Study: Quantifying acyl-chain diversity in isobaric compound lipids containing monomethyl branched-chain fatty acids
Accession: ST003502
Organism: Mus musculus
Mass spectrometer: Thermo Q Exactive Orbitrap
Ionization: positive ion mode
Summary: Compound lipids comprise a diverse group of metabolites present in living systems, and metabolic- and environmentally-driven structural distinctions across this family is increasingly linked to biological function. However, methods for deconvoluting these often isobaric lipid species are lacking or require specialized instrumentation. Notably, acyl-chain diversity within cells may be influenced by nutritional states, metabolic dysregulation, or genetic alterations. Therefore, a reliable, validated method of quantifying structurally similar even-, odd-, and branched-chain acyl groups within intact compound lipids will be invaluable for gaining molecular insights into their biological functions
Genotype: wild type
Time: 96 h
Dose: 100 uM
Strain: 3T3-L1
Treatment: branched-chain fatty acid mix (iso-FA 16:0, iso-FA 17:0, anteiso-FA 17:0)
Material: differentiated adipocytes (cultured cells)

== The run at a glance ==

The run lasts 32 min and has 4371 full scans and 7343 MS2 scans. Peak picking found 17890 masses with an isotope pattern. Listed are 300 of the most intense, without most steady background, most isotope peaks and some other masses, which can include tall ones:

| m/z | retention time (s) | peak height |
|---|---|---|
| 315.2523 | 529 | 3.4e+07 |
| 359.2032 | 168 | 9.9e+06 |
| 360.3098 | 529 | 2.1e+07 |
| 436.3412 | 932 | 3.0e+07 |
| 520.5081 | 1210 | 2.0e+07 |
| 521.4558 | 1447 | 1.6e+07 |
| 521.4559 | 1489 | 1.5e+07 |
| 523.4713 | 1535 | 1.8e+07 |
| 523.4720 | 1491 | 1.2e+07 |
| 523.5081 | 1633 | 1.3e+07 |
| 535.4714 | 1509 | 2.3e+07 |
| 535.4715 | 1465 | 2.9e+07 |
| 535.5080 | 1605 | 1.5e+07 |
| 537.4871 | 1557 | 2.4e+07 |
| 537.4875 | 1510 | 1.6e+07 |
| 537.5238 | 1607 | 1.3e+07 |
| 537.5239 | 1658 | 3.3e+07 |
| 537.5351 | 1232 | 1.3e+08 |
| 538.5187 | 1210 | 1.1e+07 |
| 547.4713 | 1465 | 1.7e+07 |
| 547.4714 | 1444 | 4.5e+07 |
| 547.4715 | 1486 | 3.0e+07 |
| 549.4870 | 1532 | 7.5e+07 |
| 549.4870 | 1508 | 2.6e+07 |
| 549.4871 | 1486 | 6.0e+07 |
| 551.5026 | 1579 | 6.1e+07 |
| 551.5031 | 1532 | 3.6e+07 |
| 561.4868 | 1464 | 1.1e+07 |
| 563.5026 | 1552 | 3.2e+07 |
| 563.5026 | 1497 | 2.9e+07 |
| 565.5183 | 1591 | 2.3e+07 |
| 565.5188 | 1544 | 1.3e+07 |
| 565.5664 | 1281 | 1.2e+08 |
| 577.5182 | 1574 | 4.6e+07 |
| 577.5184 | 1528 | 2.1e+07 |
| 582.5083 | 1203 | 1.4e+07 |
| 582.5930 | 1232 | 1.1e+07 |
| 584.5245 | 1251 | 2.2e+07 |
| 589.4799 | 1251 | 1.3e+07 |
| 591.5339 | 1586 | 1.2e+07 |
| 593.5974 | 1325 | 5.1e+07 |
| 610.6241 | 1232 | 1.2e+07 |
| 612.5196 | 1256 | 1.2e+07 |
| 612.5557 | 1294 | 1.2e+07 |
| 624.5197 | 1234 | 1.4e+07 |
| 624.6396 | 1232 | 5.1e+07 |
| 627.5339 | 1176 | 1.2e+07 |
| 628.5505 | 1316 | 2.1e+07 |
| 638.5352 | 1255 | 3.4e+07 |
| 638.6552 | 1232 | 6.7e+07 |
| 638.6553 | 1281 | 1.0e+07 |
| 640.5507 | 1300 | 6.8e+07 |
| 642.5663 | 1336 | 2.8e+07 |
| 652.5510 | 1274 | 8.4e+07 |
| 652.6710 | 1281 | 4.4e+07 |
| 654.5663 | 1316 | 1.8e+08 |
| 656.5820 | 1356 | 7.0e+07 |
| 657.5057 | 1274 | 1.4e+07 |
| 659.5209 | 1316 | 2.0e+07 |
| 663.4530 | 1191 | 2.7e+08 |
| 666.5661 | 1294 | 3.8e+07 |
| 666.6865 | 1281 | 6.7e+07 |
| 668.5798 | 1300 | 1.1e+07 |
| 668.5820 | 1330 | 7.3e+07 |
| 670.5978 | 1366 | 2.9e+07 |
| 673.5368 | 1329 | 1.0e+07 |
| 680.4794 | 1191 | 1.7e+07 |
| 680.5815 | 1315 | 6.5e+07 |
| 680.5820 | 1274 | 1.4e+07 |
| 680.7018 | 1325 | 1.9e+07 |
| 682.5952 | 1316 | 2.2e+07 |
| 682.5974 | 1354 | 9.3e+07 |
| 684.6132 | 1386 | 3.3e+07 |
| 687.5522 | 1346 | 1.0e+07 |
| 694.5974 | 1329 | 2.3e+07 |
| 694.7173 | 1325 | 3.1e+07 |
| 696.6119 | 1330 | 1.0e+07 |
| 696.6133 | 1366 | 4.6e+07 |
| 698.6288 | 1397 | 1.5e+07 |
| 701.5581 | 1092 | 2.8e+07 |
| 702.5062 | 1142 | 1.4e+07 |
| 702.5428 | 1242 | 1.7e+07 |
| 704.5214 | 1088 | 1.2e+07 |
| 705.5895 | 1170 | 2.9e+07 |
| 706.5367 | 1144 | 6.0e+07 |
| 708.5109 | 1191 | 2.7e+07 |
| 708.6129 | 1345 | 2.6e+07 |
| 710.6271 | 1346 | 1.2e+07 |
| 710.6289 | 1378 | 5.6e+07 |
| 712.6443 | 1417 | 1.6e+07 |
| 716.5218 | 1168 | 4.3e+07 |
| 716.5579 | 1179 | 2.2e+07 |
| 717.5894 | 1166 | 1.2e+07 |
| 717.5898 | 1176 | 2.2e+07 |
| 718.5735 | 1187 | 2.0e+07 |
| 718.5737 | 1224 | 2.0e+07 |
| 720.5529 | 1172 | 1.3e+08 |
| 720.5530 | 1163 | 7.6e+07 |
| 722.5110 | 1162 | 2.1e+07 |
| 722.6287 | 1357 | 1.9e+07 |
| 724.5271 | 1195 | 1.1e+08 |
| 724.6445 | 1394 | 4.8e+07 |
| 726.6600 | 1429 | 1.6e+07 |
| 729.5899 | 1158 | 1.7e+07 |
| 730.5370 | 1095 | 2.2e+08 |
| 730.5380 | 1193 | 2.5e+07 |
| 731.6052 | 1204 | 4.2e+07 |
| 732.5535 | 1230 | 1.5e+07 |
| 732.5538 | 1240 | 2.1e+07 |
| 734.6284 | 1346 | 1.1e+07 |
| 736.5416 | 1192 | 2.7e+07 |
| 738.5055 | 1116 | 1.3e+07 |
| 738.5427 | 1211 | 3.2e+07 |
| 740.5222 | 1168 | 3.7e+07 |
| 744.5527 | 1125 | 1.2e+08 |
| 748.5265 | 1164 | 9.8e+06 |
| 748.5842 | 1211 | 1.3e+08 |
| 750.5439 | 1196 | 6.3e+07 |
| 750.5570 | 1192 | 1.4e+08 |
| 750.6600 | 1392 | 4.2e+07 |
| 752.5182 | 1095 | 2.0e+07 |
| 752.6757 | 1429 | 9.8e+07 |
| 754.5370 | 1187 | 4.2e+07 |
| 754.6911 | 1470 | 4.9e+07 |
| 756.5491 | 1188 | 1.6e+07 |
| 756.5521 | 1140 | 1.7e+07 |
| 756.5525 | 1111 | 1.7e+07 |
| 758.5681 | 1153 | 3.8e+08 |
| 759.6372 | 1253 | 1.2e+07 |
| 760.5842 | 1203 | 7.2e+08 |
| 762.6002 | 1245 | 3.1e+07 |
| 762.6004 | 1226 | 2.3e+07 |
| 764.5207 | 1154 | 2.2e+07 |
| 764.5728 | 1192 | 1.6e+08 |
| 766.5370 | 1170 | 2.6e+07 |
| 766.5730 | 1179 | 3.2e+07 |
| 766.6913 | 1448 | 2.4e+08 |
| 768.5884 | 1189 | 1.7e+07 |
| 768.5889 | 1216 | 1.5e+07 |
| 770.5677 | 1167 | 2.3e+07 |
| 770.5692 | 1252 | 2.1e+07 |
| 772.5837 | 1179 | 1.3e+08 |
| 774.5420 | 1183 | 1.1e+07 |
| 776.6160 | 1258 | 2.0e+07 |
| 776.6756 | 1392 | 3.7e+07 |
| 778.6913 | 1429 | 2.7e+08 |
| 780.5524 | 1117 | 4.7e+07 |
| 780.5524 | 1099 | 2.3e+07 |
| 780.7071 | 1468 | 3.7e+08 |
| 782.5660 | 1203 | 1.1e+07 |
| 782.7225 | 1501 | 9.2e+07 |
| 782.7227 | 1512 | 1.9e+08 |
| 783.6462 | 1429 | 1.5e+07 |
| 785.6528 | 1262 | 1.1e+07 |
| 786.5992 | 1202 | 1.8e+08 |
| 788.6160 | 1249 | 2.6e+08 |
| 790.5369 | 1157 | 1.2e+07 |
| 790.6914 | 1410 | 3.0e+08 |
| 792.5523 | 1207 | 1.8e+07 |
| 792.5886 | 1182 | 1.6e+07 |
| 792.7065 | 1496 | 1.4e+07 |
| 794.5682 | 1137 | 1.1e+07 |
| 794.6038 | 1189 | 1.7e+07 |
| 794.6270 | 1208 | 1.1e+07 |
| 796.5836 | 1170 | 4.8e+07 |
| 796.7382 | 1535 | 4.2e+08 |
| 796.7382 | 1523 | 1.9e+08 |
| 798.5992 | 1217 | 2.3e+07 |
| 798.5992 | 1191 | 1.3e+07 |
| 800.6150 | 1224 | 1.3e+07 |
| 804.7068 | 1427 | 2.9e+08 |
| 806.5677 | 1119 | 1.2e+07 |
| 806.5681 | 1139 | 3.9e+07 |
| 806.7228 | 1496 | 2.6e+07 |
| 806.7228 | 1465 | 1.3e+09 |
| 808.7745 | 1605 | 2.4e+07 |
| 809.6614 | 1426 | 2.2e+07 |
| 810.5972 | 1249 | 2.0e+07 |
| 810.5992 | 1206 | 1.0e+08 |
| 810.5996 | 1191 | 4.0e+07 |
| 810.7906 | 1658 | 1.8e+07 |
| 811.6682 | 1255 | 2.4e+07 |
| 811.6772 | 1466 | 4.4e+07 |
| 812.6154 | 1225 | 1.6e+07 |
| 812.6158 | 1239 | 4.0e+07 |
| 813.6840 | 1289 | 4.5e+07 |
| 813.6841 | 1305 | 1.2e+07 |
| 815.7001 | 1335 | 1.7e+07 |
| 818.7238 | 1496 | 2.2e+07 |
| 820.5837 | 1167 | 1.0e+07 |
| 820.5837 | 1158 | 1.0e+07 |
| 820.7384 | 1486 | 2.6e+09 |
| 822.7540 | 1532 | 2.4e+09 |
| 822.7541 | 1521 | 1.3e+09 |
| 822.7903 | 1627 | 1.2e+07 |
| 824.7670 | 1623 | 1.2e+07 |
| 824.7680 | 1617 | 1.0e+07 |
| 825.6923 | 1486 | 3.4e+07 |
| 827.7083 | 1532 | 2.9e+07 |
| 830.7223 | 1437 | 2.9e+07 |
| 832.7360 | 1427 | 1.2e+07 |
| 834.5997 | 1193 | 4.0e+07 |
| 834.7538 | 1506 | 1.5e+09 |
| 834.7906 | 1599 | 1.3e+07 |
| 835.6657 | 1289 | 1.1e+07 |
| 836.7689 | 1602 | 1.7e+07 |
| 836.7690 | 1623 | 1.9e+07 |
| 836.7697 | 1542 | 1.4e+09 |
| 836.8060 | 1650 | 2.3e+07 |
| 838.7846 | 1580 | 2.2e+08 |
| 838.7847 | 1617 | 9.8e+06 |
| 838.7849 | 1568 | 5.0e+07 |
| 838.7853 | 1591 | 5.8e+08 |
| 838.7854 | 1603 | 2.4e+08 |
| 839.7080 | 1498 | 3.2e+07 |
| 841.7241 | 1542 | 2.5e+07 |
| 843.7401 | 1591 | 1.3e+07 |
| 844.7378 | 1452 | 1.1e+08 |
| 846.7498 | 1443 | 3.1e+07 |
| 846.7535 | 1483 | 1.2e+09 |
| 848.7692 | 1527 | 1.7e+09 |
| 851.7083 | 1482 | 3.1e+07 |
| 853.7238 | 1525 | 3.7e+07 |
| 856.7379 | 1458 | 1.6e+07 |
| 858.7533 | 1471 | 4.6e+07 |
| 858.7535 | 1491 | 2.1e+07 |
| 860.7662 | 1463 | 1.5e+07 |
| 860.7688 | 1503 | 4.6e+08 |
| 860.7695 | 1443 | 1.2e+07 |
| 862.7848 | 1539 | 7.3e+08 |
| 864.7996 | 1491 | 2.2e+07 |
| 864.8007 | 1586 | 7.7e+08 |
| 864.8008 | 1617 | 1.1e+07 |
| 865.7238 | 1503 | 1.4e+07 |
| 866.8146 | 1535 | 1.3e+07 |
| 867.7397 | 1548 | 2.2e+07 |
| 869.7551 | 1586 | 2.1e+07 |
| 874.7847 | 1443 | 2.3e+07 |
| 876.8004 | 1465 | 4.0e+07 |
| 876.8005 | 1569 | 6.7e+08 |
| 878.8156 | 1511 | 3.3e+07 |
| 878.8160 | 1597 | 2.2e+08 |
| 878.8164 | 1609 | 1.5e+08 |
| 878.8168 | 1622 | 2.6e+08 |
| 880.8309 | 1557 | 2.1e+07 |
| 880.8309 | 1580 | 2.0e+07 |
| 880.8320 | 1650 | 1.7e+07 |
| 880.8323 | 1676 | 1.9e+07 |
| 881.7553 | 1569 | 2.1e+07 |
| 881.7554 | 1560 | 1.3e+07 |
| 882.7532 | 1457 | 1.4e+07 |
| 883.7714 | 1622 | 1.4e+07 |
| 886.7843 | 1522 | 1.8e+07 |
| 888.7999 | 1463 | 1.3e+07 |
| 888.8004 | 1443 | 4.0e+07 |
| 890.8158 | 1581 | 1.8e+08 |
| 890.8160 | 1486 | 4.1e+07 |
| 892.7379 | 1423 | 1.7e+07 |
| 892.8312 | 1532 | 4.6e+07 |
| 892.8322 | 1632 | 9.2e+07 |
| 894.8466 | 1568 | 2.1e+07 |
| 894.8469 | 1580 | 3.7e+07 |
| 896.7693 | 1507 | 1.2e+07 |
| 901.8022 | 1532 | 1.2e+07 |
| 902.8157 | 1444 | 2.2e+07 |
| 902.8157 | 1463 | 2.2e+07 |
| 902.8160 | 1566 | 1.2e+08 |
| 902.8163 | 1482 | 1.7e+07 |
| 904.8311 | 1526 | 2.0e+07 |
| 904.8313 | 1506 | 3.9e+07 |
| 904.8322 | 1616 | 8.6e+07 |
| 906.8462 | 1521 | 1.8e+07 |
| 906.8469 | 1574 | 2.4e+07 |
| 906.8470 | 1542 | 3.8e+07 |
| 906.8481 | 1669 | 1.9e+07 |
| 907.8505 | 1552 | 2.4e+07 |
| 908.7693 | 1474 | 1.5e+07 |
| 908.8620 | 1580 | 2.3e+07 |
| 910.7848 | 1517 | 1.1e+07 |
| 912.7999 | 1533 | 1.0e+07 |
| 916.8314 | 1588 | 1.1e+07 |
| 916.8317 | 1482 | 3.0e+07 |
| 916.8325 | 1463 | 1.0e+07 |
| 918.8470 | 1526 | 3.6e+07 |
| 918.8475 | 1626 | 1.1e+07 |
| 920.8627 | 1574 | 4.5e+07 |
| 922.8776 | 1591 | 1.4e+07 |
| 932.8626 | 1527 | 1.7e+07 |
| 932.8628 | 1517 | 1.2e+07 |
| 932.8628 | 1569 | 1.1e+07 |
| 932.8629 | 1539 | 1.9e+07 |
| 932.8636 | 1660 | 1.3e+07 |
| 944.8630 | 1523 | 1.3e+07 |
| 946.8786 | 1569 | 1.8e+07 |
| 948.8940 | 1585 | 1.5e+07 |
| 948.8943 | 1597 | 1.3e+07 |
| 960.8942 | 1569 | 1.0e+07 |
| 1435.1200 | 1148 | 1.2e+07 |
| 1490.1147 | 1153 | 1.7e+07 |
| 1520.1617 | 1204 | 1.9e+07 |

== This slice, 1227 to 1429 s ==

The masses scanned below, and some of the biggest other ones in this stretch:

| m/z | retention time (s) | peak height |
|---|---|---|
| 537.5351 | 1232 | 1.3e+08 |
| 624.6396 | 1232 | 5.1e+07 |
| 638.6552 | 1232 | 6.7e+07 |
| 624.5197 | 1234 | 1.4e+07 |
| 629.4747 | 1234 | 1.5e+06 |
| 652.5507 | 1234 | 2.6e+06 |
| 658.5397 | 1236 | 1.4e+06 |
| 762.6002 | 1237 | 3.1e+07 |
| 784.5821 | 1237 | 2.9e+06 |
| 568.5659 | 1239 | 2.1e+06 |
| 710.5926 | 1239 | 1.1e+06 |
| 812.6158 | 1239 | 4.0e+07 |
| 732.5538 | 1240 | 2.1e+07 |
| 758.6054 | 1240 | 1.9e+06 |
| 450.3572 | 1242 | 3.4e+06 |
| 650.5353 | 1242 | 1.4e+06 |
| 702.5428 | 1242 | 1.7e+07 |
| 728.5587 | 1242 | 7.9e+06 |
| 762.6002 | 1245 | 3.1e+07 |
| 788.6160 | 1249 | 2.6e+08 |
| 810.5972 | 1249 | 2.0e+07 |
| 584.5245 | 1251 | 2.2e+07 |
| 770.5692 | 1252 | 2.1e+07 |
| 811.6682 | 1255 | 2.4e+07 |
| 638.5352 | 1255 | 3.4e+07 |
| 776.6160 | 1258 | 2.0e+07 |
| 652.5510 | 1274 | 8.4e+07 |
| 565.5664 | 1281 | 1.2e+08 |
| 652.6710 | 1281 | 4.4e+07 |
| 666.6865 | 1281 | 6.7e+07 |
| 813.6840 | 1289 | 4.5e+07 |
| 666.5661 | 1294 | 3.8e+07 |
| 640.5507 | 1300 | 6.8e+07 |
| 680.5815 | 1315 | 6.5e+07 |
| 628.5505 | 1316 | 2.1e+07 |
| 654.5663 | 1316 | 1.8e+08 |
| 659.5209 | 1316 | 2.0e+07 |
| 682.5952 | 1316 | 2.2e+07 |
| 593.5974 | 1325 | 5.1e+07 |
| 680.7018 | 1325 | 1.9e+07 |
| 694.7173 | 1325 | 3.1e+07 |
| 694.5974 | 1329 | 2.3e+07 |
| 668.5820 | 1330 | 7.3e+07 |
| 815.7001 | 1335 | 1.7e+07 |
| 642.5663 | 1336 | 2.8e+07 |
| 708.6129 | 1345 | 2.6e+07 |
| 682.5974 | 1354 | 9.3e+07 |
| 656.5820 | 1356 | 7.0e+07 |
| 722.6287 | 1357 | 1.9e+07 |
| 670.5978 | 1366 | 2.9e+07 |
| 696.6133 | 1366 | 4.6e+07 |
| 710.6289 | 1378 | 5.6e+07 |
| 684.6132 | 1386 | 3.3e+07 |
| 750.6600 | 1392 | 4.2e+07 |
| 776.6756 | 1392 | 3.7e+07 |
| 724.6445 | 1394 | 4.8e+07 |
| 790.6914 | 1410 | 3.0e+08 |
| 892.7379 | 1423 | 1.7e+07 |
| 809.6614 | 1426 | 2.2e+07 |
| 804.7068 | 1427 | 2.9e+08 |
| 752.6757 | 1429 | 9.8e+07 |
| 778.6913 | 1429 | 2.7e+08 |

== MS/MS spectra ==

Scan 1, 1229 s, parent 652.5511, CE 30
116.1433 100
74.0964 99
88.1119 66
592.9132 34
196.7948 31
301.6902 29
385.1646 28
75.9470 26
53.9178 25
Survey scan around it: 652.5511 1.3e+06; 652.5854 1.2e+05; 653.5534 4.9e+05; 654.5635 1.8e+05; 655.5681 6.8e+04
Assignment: Tentative composition C39H74NO6+.

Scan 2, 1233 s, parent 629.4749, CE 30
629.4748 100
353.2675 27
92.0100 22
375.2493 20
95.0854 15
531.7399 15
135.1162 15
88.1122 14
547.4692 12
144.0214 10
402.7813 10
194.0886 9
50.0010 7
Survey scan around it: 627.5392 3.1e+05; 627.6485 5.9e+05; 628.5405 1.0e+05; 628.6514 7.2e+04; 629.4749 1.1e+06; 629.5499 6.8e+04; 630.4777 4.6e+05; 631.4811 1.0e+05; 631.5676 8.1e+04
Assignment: Tentative composition C37H66NaO6+.
Peak formulas, by exact mass:
95.0854 = C7H11+
135.1162 = C10H15+
353.2675 = C21H37O4+
375.2493 = C21H36NaO4+
629.4748 = precursor

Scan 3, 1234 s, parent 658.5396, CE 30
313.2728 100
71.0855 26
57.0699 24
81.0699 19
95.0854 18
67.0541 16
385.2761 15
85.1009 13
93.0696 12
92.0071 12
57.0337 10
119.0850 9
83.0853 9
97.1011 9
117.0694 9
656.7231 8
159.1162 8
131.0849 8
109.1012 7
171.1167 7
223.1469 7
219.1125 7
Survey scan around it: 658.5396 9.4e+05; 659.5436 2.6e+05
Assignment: C41H72NO5+; most likely C41H68O5 as [M+NH4]+. No structure assigned.
Peak formulas, by exact mass:
57.0337 = C3H5O+
57.0699 = C4H9+
67.0541 = C5H7+
71.0855 = C5H11+
81.0699 = C6H9+
83.0853 = C6H11+
85.1009 = C6H13+
93.0696 = C7H9+
95.0854 = C7H11+
97.1011 = C7H13+
109.1012 = C8H13+
117.0694 = C9H9+
119.0850 = C9H11+
131.0849 = C10H11+
159.1162 = C12H15+
171.1167 = C13H15+
223.1469 = C17H19+
313.2728 = C19H37O3+

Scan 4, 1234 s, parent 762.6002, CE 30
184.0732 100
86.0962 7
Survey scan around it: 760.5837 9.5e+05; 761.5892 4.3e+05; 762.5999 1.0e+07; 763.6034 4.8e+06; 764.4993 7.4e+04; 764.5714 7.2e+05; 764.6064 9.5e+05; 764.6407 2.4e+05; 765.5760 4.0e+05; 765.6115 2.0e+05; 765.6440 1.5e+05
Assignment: Lipid PC 34:0 (C42H84NO8P, [M+H]+); chains and positions are not fixed.
Peak formulas, by exact mass:
86.0962 = C5H12N+
184.0732 = C5H15NO4P+

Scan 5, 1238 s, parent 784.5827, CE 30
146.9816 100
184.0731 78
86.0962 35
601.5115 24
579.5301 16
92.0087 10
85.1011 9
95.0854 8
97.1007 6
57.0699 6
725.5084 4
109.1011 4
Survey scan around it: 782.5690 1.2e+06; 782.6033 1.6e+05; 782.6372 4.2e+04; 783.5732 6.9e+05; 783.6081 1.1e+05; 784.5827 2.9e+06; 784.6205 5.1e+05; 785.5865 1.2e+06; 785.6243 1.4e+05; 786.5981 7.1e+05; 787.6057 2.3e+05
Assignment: Elutes with scan 4, and the two masses fit one molecule, C42H84NO8P, as [M+H]+ there and [M+Na]+ here. Tentative: PC 34:0 (C42H84NO8P, [M+Na]+). Sum composition; the individual chains are not resolved.
Peak formulas, by exact mass:
85.1011 = C6H13+
86.0962 = C5H12N+
95.0854 = C7H11+
97.1007 = C7H13+
109.1011 = C8H13+
146.9816 = C2H5NaO4P+
579.5301 = C35H72NaO4+

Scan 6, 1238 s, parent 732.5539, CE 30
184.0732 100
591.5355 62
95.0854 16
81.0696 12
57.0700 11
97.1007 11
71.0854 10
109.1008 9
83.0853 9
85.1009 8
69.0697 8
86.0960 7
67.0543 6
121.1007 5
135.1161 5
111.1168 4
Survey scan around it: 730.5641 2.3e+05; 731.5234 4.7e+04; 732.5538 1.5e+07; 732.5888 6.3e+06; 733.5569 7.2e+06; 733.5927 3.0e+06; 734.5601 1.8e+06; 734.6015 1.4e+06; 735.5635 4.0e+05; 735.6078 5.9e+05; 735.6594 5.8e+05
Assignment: Composition C40H79NO8P+; not identified further. Class: Glycerophospholipids.
Peak formulas, by exact mass:
57.0700 = C4H9+
67.0543 = C5H7+
69.0697 = C5H9+
71.0854 = C5H11+
81.0696 = C6H9+
83.0853 = C6H11+
85.1009 = C6H13+
86.0960 = C5H12N+
95.0854 = C7H11+
97.1007 = C7H13+
109.1008 = C8H13+
111.1168 = C8H15+
121.1007 = C9H13+
135.1161 = C10H15+
184.0732 = C5H15NO4P+

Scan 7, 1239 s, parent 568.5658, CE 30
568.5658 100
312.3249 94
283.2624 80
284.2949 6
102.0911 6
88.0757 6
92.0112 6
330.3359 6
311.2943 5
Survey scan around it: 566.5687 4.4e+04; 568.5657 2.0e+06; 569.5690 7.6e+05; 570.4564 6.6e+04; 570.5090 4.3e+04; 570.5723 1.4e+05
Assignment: Composition C36H74NO3+; not identified further.
Peak formulas, by exact mass:
283.2624 = C18H35O2+
284.2949 = C18H38NO+
311.2943 = C20H39O2+
312.3249 = C20H42NO+
330.3359 = C20H44NO2+
568.5658 = precursor

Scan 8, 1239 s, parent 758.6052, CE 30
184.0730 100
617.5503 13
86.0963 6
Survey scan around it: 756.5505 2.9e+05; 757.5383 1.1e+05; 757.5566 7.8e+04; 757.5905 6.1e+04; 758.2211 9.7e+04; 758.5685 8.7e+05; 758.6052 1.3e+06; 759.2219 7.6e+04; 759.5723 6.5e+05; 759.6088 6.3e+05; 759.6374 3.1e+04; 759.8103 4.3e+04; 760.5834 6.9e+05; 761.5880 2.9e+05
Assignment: Composition C43H85NO7P+; not identified further.
Peak formulas, by exact mass:
86.0963 = C5H12N+
184.0730 = C5H15NO4P+
617.5503 = C40H73O4+

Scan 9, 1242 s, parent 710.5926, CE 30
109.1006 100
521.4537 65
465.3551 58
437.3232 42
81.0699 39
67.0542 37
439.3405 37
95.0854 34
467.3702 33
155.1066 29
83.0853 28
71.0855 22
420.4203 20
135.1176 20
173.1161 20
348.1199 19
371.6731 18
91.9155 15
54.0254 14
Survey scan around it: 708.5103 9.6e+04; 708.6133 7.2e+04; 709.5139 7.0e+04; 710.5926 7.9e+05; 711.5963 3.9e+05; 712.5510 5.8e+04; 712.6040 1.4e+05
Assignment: Composition C42H80NO7+; not identified further.
Peak formulas, by exact mass:
67.0542 = C5H7+
71.0855 = C5H11+
81.0699 = C6H9+
83.0853 = C6H11+
95.0854 = C7H11+
109.1006 = C8H13+
155.1066 = C9H15O2+
173.1161 = C9H17O3+
420.4203 = C28H54NO+
439.3405 = C26H47O5+
465.3551 = C28H49O5+
467.3702 = C28H51O5+
521.4537 = C33H61O4+

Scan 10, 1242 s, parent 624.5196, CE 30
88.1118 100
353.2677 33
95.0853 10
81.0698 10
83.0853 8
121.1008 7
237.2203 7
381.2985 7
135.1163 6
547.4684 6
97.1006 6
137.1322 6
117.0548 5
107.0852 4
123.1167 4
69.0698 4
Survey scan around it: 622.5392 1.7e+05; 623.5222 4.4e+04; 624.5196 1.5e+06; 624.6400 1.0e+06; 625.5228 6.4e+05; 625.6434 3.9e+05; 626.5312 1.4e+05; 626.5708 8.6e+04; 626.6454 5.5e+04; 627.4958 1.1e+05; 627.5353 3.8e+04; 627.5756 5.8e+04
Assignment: Composition C37H70NO6+; not identified further.
Peak formulas, by exact mass:
69.0698 = C5H9+
81.0698 = C6H9+
83.0853 = C6H11+
95.0853 = C7H11+
97.1006 = C7H13+
107.0852 = C8H11+
117.0548 = C5H9O3+
121.1008 = C9H13+
123.1167 = C9H15+
135.1163 = C10H15+
137.1322 = C10H17+
237.2203 = C16H29O+
353.2677 = C21H37O4+
381.2985 = C23H41O4+

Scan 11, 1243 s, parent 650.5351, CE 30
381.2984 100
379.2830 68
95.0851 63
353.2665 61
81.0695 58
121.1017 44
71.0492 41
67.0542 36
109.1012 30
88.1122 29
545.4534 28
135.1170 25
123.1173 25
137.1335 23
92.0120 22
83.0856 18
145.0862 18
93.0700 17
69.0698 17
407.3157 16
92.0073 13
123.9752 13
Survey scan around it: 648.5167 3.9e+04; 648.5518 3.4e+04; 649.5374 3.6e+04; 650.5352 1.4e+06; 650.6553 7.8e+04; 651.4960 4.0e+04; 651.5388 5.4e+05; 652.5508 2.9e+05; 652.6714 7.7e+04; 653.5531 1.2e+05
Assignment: Composition C39H72NO6+; not identified further.
Peak formulas, by exact mass:
67.0542 = C5H7+
69.0698 = C5H9+
71.0492 = C4H7O+
81.0695 = C6H9+
83.0856 = C6H11+
93.0700 = C7H9+
95.0851 = C7H11+
109.1012 = C8H13+
121.1017 = C9H13+
123.1173 = C9H15+
135.1170 = C10H15+
145.0862 = C7H13O3+
353.2665 = C21H37O4+
379.2830 = C23H39O4+
381.2984 = C23H41O4+
407.3157 = C25H43O4+
545.4534 = C35H61O4+

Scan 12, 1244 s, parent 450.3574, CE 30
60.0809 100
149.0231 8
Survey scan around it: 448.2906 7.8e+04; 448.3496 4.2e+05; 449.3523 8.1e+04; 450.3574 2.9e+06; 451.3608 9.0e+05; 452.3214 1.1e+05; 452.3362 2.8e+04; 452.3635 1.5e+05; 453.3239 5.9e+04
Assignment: Composition C27H48NO4+; not identified further.
Peak formulas, by exact mass:
60.0809 = C3H10N+
149.0231 = C8H5O3+

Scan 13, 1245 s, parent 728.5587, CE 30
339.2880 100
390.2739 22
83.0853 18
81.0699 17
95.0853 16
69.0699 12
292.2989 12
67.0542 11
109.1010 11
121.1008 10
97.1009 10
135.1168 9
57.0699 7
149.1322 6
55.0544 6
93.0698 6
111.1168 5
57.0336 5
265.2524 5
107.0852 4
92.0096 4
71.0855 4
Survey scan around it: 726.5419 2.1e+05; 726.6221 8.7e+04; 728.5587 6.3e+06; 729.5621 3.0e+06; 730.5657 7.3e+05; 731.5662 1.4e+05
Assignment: Composition C41H79NO7P+; not identified further.
Peak formulas, by exact mass:
55.0544 = C4H7+
57.0336 = C3H5O+
57.0699 = C4H9+
67.0542 = C5H7+
69.0699 = C5H9+
71.0855 = C5H11+
81.0699 = C6H9+
83.0853 = C6H11+
93.0698 = C7H9+
95.0853 = C7H11+
97.1009 = C7H13+
107.0852 = C8H11+
109.1010 = C8H13+
111.1168 = C8H15+
121.1008 = C9H13+
135.1168 = C10H15+
149.1322 = C11H17+
265.2524 = C18H33O+
292.2989 = C20H38N+
339.2880 = C21H39O3+

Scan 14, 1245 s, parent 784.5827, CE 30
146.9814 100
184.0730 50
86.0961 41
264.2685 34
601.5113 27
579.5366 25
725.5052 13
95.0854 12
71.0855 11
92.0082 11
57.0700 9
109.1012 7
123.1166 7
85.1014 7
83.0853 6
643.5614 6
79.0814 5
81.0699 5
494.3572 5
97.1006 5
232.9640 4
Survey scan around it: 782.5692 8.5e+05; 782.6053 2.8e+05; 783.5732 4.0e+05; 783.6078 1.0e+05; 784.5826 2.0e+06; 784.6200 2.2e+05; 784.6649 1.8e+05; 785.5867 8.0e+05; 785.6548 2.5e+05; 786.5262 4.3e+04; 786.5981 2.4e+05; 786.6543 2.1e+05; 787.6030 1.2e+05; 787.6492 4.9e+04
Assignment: Comes out with scan 4, and together they fit one molecule, C42H84NO8P, as [M+H]+ there and [M+Na]+ here. The ion is then C42H84NNaO8P+.
Peak formulas, by exact mass:
57.0700 = C4H9+
71.0855 = C5H11+
81.0699 = C6H9+
83.0853 = C6H11+
85.1014 = C6H13+
86.0961 = C5H12N+
95.0854 = C7H11+
97.1006 = C7H13+
109.1012 = C8H13+
123.1166 = C9H15+
146.9814 = C2H5NaO4P+
264.2685 = C18H34N+
579.5366 = C40H69NO+•
643.5614 = C40H76NaO4+
725.5052 = C39H75NaO8P+ (C3H9N lost)

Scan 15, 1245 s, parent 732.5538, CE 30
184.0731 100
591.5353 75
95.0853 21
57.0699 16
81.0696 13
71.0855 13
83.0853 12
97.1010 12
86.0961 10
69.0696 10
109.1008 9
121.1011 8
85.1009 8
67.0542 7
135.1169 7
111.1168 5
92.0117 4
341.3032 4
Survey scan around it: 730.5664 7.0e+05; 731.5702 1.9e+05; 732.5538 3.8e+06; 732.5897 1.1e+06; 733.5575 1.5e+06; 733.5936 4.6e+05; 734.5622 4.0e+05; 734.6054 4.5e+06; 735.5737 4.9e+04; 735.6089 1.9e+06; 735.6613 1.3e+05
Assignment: Composition C40H79NO8P+; not identified further. Class: Glycerophospholipids.
Peak formulas, by exact mass:
57.0699 = C4H9+
67.0542 = C5H7+
69.0696 = C5H9+
71.0855 = C5H11+
81.0696 = C6H9+
83.0853 = C6H11+
85.1009 = C6H13+
86.0961 = C5H12N+
95.0853 = C7H11+
97.1010 = C7H13+
109.1008 = C8H13+
111.1168 = C8H15+
121.1011 = C9H13+
135.1169 = C10H15+
184.0731 = C5H15NO4P+
341.3032 = C21H41O3+
591.5353 = C38H71O4+

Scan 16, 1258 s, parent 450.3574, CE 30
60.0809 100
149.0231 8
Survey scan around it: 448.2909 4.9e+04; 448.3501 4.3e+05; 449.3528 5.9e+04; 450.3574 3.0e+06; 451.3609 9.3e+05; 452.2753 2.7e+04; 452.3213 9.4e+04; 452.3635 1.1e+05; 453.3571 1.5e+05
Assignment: Composition C27H48NO4+; not identified further. A better scan would help confirm this.
Peak formulas, by exact mass:
60.0809 = C3H10N+
149.0231 = C8H5O3+

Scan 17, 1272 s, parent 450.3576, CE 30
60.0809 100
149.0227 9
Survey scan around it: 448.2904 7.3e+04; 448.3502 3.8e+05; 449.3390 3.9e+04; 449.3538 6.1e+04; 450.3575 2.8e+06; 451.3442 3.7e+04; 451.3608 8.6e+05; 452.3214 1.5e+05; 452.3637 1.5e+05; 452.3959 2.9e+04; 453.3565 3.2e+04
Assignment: Composition C27H48NO4+; not identified further. A better scan would help confirm this.
Peak formulas, by exact mass:
60.0809 = C3H10N+
149.0227 = C8H5O3+

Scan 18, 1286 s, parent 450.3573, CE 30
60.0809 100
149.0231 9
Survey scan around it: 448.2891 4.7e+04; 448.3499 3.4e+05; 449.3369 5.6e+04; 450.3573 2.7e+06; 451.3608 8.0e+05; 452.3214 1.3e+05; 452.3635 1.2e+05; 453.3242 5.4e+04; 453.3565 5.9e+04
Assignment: Composition C27H48NO4+; not identified further.
Peak formulas, by exact mass:
60.0809 = C3H10N+
149.0231 = C8H5O3+

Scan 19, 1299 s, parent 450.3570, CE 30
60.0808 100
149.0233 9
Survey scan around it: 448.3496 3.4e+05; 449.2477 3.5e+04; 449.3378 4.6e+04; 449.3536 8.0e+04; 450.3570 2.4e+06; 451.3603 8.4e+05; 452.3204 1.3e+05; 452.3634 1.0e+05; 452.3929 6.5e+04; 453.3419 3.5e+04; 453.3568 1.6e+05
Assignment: Composition C27H48NO4+; not identified further.
Peak formulas, by exact mass:
60.0808 = C3H10N+
149.0233 = C8H5O3+

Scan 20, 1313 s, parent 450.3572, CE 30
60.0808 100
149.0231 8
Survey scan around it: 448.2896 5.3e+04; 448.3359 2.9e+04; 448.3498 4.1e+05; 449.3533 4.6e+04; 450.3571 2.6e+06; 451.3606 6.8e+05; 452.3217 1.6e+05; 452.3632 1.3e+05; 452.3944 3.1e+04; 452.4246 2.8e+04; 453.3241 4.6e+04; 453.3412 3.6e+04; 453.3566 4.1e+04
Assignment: Composition C27H48NO4+; not identified further.
Peak formulas, by exact mass:
60.0808 = C3H10N+
149.0231 = C8H5O3+

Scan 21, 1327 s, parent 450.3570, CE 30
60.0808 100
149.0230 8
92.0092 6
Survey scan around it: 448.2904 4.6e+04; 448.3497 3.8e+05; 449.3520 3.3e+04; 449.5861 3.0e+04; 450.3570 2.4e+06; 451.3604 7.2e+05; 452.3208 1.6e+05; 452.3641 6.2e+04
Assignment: Composition C27H48NO4+; not identified further.
Peak formulas, by exact mass:
60.0808 = C3H10N+
149.0230 = C8H5O3+

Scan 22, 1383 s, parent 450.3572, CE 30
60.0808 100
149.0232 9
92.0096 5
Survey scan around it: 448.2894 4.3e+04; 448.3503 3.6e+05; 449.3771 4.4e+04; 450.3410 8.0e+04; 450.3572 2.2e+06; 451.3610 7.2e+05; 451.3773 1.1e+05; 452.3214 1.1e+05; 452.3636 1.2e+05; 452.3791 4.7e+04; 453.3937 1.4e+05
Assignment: Composition C27H48NO4+; not identified further.
Peak formulas, by exact mass:
60.0808 = C3H10N+
149.0232 = C8H5O3+

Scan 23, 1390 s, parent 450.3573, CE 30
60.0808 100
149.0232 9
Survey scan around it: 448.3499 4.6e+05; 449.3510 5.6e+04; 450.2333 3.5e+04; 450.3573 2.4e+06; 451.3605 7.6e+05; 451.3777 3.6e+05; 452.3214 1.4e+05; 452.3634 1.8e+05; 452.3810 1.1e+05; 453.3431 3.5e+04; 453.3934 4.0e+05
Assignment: Tentative composition C27H48NO4+.
Peak formulas, by exact mass:
60.0808 = C3H10N+
149.0232 = C8H5O3+

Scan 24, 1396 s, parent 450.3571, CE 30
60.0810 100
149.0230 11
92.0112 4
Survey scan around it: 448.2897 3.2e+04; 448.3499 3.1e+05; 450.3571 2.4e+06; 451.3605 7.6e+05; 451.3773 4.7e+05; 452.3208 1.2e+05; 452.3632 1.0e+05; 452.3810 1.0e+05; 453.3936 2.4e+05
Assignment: Composition C27H48NO4+; not identified further.
Peak formulas, by exact mass:
60.0810 = C3H10N+
149.0230 = C8H5O3+

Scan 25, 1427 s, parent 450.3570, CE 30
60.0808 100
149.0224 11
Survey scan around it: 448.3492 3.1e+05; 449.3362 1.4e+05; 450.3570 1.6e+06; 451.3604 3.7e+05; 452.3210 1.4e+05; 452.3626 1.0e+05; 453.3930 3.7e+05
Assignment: Composition C27H48NO4+; not identified further. A better scan would help confirm this.
Peak formulas, by exact mass:
60.0808 = C3H10N+
149.0224 = C8H5O3+

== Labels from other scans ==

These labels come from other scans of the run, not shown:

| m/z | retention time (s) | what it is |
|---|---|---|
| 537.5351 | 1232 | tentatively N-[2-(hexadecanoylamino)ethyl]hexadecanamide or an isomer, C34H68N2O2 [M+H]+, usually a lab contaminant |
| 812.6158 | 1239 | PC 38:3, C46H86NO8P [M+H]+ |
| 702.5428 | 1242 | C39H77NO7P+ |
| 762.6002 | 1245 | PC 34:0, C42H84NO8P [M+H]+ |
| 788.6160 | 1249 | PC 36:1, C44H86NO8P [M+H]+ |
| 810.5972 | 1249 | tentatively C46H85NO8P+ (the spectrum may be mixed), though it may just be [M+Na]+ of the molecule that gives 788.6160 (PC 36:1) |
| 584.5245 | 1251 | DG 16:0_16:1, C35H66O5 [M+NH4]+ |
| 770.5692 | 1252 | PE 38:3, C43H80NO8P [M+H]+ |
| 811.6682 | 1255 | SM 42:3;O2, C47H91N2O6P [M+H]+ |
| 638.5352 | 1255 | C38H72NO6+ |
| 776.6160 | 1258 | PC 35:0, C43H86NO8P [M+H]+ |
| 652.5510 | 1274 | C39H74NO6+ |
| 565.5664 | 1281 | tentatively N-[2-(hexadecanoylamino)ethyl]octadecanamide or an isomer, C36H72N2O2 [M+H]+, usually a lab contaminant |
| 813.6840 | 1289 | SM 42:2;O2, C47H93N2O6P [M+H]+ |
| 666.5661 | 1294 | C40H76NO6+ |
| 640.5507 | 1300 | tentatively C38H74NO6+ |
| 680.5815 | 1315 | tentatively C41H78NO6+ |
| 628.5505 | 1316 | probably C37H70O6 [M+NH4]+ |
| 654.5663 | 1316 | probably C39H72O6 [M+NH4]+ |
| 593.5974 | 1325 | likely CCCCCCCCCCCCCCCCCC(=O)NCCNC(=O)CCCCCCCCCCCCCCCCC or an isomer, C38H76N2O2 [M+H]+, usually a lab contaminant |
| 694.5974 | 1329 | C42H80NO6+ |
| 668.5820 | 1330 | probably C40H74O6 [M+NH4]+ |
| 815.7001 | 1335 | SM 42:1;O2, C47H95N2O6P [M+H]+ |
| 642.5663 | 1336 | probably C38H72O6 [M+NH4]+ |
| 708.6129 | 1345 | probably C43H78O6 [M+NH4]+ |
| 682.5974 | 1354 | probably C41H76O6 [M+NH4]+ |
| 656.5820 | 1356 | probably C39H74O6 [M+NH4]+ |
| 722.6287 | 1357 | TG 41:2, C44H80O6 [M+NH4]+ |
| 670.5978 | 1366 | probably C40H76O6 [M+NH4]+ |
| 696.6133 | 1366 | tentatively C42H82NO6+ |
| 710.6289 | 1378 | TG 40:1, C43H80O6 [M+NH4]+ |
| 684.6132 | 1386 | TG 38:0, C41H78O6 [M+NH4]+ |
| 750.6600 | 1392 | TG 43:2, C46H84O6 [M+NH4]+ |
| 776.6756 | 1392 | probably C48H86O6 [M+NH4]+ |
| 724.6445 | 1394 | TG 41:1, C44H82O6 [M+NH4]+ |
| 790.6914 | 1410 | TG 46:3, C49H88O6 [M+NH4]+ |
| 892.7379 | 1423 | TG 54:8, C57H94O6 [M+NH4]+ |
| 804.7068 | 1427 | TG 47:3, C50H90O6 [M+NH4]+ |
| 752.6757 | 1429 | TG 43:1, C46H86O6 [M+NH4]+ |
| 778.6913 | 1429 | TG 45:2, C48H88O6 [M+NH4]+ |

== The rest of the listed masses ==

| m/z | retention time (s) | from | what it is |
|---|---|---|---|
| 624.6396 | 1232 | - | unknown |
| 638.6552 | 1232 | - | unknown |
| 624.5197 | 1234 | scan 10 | C37H70NO6+ |
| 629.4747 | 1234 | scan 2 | tentatively C37H66NaO6+ |
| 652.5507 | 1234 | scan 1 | tentatively C39H74NO6+ |
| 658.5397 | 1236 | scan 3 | probably C41H68O5 [M+NH4]+ |
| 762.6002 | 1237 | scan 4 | PC 34:0, C42H84NO8P [M+H]+ |
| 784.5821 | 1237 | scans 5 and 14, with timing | probably [M+Na]+ of the molecule that gives 762.6002 (PC 34:0) |
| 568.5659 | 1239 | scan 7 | C36H74NO3+ |
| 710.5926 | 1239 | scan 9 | C42H80NO7+ |
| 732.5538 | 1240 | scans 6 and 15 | C40H79NO8P+ |
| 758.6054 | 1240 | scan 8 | C43H85NO7P+ |
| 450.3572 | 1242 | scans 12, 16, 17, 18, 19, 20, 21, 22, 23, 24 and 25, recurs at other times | C27H48NO4+ (perhaps background, or a peak's tail) |
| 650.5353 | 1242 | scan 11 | C39H72NO6+ |
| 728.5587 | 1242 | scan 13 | C41H79NO7P+ |
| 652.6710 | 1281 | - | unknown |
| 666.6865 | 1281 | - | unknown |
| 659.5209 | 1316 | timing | probably [M+Na]+ of the molecule that gives 654.5663 (C39H72O6) |
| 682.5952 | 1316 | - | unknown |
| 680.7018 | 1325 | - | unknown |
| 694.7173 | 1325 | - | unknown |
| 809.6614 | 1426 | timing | probably [M+Na]+ of the molecule that gives 804.7068 (TG 47:3) |

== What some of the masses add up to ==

- At 1237 s, 2 masses probably come from one molecule, PC 34:0 (C42H84NO8P): 762.6002 [M+H]+ and 784.5821 [M+Na]+.
- At 1316 s, 2 masses probably come from one molecule, C39H72O6: 654.5663 [M+NH4]+ and 659.5209 [M+Na]+.
- At 1427 s, 2 masses probably come from one molecule, TG 47:3 (C50H90O6): 804.7068 [M+NH4]+ and 809.6614 [M+Na]+.